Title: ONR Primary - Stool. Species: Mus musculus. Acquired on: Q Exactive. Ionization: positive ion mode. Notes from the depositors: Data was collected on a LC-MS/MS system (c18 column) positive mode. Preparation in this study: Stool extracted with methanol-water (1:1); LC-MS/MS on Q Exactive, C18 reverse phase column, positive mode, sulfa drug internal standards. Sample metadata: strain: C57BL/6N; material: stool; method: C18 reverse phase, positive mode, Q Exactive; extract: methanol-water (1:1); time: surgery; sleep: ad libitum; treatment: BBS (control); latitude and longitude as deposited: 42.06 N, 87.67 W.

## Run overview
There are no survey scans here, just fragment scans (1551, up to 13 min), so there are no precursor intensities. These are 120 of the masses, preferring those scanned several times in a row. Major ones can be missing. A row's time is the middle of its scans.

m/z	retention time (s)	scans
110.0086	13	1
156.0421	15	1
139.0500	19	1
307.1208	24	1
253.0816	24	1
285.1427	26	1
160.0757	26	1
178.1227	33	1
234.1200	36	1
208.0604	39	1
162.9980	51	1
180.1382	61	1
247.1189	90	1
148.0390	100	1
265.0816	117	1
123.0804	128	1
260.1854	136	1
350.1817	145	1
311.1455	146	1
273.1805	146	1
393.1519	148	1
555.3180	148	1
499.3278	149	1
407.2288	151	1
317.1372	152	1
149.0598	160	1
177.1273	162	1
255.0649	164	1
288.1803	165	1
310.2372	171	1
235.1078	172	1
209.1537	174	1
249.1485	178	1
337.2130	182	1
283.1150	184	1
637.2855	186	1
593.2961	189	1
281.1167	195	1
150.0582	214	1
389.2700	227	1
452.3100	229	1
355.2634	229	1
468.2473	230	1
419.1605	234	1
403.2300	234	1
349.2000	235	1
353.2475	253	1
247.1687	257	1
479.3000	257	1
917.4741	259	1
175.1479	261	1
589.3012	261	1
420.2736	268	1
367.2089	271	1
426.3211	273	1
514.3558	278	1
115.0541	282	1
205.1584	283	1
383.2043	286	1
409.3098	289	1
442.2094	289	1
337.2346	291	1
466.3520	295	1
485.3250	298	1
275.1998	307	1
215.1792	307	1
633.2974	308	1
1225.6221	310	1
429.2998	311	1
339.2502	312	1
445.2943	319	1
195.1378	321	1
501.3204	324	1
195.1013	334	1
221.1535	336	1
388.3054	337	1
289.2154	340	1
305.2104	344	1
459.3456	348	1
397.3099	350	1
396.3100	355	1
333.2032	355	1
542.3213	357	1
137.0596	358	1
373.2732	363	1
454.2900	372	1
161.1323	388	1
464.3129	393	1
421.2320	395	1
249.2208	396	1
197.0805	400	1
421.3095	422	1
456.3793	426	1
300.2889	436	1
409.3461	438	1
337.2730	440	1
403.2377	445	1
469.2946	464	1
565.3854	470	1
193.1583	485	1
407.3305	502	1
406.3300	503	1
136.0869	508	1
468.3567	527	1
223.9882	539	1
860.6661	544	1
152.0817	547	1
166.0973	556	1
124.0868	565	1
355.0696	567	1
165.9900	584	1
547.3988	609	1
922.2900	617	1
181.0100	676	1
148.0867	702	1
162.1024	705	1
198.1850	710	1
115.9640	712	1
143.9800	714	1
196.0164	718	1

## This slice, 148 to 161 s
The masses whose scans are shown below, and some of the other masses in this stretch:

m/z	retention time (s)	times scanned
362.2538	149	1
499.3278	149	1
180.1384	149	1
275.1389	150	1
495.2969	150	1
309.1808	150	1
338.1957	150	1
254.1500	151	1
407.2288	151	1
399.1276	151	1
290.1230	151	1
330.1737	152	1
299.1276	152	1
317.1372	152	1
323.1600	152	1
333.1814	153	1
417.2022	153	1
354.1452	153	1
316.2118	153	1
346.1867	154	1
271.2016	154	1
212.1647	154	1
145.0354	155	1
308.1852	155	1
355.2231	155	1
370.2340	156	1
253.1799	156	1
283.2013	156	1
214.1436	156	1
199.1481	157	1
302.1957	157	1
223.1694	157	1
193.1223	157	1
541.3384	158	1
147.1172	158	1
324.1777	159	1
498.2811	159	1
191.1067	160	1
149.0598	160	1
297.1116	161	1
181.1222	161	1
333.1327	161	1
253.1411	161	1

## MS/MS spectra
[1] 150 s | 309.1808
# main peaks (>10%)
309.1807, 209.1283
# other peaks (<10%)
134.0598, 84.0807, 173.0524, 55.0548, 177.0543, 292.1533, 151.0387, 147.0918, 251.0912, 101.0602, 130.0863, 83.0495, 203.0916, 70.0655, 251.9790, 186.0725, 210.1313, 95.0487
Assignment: Ion formula probably C16H25N2O4+. This scan alone may not settle the call. Estimated probability 0.73.
Assigned peaks:
- 309.1807: C16H25N2O4+ precursor
- 292.1533: C16H22NO4+ (NH3 lost)
- 209.1283: C11H17N2O2+
- 177.0543: C10H9O3+
- 151.0387: C8H7O3+
- 147.0918: C9H11N2+
- 134.0598: C8H8NO+
- 130.0863: C6H12NO2+
- 101.0602: C5H9O2+
- 95.0487: C6H7O+
- 84.0807: C5H10N+
- 83.0495: C5H7O+
- 70.0655: C4H8N+
- 55.0548: C4H7+

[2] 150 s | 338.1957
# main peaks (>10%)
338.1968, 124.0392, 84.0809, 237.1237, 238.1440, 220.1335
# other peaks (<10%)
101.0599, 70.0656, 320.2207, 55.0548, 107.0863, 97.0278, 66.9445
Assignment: Ion formula probably C18H28NO5+. This scan alone may not settle the call. Estimated probability 0.69.
Assigned peaks:
- 338.1968: C18H28NO5+ precursor
- 238.1440: C13H20NO3+
- 220.1335: C13H18NO2+
- 124.0392: C6H6NO2+
- 107.0863: C8H11+
- 101.0599: C5H9O2+
- 97.0278: C5H5O2+
- 84.0809: C5H10N+
- 70.0656: C4H8N+
- 55.0548: C4H7+
Candidates for C18H27NO5 [M+H]+, with the chance of each:
- Neosarranicine, CC=C(C)C(=O)OC1CCN2CCC(COC(=O)C(=CC)CO)C12 (14%)
- 3,6-tigloyloxy-7-hydroxytropane, CC=C(C)C(=O)OC1CC2C(O)C(OC(=O)C(C)=CC)C(C1)N2C (6%)
- something else (80%)

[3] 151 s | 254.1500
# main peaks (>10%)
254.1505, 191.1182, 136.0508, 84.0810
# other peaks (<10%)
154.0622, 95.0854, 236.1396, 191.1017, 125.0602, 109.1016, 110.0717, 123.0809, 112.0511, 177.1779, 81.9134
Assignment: Ion formula probably C12H20N3O3+. This scan alone may not settle the call. Estimated probability 0.69.
Assigned peaks:
- 254.1505: C12H20N3O3+ precursor
- 236.1396: C12H18N3O2+ (H2O lost)
- 191.1182: C11H15N2O+ (CH5NO2 lost)
- 154.0622: C8H10O3+•
- 136.0508: C6H6N3O+
- 125.0602: C7H9O2+
- 123.0809: C8H11O+
- 112.0511: C4H6N3O+
- 110.0717: C5H8N3+
- 109.1016: C8H13+
- 95.0854: C7H11+
- 84.0810: C5H10N+

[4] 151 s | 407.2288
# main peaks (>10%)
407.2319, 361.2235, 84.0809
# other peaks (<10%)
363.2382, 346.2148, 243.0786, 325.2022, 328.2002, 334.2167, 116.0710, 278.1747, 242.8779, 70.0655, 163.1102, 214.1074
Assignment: Mass differences fit CH2O2 to 361.2235. By mass alone: 116.0710 C5H10NO2+, 84.0809 C5H10N+. Ranked ion formulas (unconfirmed): C20H31N4O5+ 0.37.

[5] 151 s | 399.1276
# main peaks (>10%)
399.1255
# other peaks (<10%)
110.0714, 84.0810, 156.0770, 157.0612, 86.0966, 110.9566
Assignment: [M+Na]+ of C17H20N4O6, probably Riboflavin, Cc1cc2nc3c(=O)[nH]c(=O)nc-3n(CC(O)C(O)C(O)CO)c2cc1C. This scan alone may not settle the call. Estimated probability 0.76.
Assigned peaks:
- 399.1255: C17H20N4NaO6+ precursor
- 157.0612: C6H9N2O3+
- 156.0770: C6H10N3O2+
- 110.0714: C5H8N3+
- 86.0966: C5H12N+
- 84.0810: C5H10N+
Candidates for C17H20N4O6 [M+Na]+, with the chance of each:
- Riboflavin, Cc1cc2nc3c(=O)[nH]c(=O)nc-3n(CC(O)C(O)C(O)CO)c2cc1C (76%)
- something else (24%)

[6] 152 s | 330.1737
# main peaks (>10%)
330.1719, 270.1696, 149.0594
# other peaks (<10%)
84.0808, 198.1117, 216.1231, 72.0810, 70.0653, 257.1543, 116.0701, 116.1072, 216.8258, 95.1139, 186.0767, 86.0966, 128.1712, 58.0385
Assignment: By mass alone: 116.1072 C6H14NO+, 116.0701 C5H10NO2+, 86.0966 C5H12N+, 84.0808 C5H10N+, 72.0810 C4H10N+, 70.0653 C4H8N+. Ranked ion formulas (unconfirmed): C16H28NO4S+ 0.28.

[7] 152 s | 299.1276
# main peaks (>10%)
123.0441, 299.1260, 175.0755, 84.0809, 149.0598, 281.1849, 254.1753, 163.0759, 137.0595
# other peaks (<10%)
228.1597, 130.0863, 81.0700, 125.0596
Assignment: By mass alone: 123.0441 C7H7O2+, 84.0809 C5H10N+.

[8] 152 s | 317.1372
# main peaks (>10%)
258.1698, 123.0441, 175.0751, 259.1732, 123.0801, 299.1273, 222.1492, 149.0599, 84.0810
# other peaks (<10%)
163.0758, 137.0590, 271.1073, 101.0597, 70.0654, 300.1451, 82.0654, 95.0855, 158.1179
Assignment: Mass differences fit H2O to 299.1273. By mass alone: 123.0801 C8H11O+, 123.0441 C7H7O2+, 101.0597 C5H9O2+, 84.0810 C5H10N+, 70.0654 C4H8N+.

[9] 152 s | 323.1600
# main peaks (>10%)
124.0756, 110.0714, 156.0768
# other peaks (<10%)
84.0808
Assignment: By mass alone: 156.0768 C6H10N3O2+, 124.0756 C7H10NO+, 110.0714 C5H8N3+, 84.0808 C5H10N+.

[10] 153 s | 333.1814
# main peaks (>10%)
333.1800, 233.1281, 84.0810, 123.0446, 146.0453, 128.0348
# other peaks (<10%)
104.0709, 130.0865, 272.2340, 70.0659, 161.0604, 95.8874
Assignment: C18H25N2O4+; most likely C18H24N2O4 as [M+H]+. No structure assigned. Estimated probability 0.71.
Assigned peaks:
- 333.1800: C18H25N2O4+ precursor
- 233.1281: C13H17N2O2+
- 161.0604: C10H9O2+
- 146.0453: C5H8NO4+
- 130.0865: C6H12NO2+
- 128.0348: C5H6NO3+
- 123.0446: C7H7O2+
- 104.0709: C4H10NO2+
- 84.0810: C5H10N+
- 70.0659: C4H8N+

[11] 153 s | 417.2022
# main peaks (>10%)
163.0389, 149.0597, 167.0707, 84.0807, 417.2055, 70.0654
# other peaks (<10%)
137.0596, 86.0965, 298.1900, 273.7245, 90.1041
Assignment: By mass alone: 167.0707 C9H11O3+, 86.0965 C5H12N+, 84.0807 C5H10N+, 70.0654 C4H8N+. Ranked ion formulas (unconfirmed): C22H29N2O6+ 0.41.

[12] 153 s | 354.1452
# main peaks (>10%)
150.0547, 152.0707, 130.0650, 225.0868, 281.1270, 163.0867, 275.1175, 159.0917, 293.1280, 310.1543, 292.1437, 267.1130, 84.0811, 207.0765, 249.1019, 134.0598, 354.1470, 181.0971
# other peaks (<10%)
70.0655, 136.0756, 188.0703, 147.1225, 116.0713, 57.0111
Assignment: C19H20N3O4+; most likely C19H19N3O4 as [M+H]+. No structure assigned. Estimated probability 0.87.
Assigned peaks:
- 354.1470: C19H20N3O4+ precursor
- 310.1543: C18H20N3O2+ (CO2 lost)
- 293.1280: C18H17N2O2+ (CH3NO2 lost)
- 292.1437: C18H18N3O+ (CH2O3 lost)
- 275.1175: C18H15N2O+ (CH5NO3 lost)
- 267.1130: C16H15N2O2+ (C3H5NO2 lost)
- 249.1019: C16H13N2O+
- 225.0868: C10H13N2O4+
- 207.0765: C10H11N2O3+
- 188.0703: C11H10NO2+
- 181.0971: C9H13N2O2+
- 163.0867: C9H11N2O+
- 159.0917: C10H11N2+
- 152.0707: C8H10NO2+
- 150.0547: C8H8NO2+
- 136.0756: C8H10NO+
- 134.0598: C8H8NO+
- 130.0650: C9H8N+
- 116.0713: C5H10NO2+
- 84.0811: C5H10N+
- 70.0655: C4H8N+
Candidates for C19H19N3O4 [M+H]+, with the chance of each:
- Cc1ncc(CO)c(C2NC(C(=O)O)Cc3c2[nH]c2ccccc32)c1O (46%)
- Cc1ncc(CO)c(C=NC(Cc2c[nH]c3ccccc23)C(=O)O)c1O (9%)
- O=C(O)C1=CC(=CC=NC(Cc2c[nH]c3ccccc23)C(=O)O)CCN1 (3%)
- something else (42%)

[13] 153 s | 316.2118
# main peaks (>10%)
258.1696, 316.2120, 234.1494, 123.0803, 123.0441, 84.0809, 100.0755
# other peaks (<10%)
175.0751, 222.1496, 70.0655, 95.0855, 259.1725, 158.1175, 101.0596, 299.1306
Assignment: Ion formula probably C16H30NO5+. Estimated probability 0.66.
Assigned peaks:
- 316.2120: C16H30NO5+ precursor
- 258.1696: C13H24NO4+ (C3H6O lost)
- 234.1494: C14H20NO2+
- 222.1496: C13H20NO2+
- 158.1175: C8H16NO2+
- 123.0803: C8H11O+
- 123.0441: C7H7O2+
- 101.0596: C5H9O2+
- 100.0755: C5H10NO+
- 95.0855: C7H11+
- 84.0809: C5H10N+
- 70.0655: C4H8N+

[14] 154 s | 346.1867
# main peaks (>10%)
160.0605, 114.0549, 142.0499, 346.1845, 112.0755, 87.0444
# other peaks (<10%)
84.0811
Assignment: By mass alone: 160.0605 C6H10NO4+, 142.0499 C6H8NO3+, 114.0549 C5H8NO2+, 112.0755 C6H10NO+, 87.0444 C4H7O2+.

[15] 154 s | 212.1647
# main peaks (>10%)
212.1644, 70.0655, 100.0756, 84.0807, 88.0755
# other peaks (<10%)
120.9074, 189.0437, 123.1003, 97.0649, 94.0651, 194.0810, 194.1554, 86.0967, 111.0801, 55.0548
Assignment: Ion formula probably C12H22NO2+. Estimated probability 0.53.
Assigned peaks:
- 212.1644: C12H22NO2+ precursor
- 111.0801: C7H11O+
- 100.0756: C5H10NO+
- 97.0649: C6H9O+
- 94.0651: C6H8N+
- 88.0755: C4H10NO+
- 86.0967: C5H12N+
- 84.0807: C5H10N+
- 70.0655: C4H8N+
- 55.0548: C4H7+

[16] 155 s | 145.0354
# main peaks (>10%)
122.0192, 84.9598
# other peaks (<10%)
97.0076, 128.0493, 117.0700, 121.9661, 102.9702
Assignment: Not annotated.

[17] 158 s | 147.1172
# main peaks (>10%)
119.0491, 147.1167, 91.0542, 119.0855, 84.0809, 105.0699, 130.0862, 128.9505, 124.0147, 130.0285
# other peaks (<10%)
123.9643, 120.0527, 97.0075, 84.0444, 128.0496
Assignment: Mass differences fit C2H4 to 119.0855, C3H6 to 105.0699, C4H8 to 91.0542. By mass alone: 119.0855 C9H11+, 105.0699 C8H9+, 91.0542 C7H7+.

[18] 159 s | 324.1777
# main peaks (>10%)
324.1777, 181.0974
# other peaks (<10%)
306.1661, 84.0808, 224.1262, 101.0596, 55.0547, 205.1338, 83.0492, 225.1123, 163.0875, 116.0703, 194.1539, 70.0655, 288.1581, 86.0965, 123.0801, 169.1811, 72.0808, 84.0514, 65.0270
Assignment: Ion formula probably C15H27NNaO5+. This scan alone may not settle the call.

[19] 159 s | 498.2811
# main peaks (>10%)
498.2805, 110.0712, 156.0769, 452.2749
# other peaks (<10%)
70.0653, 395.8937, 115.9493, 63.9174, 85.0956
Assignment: Ion formula probably C24H40N3O8+. This scan alone may not settle the call. Estimated probability 0.66.
Assigned peaks:
- 498.2805: C24H40N3O8+ precursor
- 452.2749: C23H38N3O6+ (CH2O2 lost)
- 156.0769: C6H10N3O2+
- 110.0712: C5H8N3+
- 70.0653: C4H8N+

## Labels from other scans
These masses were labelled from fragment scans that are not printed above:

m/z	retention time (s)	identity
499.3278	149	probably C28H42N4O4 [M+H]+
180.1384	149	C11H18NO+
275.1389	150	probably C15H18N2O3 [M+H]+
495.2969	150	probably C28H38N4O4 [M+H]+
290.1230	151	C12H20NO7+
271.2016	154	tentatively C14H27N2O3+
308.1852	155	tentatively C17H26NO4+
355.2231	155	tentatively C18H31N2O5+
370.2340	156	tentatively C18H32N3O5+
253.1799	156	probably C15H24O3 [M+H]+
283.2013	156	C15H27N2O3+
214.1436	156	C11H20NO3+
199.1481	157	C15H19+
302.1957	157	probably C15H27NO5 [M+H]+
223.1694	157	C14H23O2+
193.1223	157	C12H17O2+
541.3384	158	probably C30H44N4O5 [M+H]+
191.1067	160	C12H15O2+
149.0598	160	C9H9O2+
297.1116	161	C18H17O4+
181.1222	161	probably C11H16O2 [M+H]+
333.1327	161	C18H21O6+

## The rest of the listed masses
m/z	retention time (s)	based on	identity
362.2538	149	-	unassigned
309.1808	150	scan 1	tentatively C16H25N2O4+
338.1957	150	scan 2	tentatively C18H28NO5+
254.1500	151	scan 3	tentatively C12H20N3O3+
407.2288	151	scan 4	unassigned
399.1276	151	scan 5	likely Riboflavin, C17H20N4O6 [M+Na]+
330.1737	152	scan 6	unassigned
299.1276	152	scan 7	unassigned
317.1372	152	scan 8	unassigned
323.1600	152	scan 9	unassigned
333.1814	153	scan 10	probably C18H24N2O4 [M+H]+
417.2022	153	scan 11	unassigned
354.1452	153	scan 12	probably C19H19N3O4 [M+H]+
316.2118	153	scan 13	tentatively C16H30NO5+
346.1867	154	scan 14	unassigned
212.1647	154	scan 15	tentatively C12H22NO2+
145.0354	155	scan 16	unassigned
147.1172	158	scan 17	unassigned
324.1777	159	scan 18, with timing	probably [M+Na]+ of the molecule that gives 302.1957 (C15H27NO5)
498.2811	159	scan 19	tentatively C24H40N3O8+
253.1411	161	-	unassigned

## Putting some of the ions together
- At 157 s, 2 masses probably come from one molecule, C15H27NO5: 302.1957 [M+H]+ and 324.1777 [M+Na]+.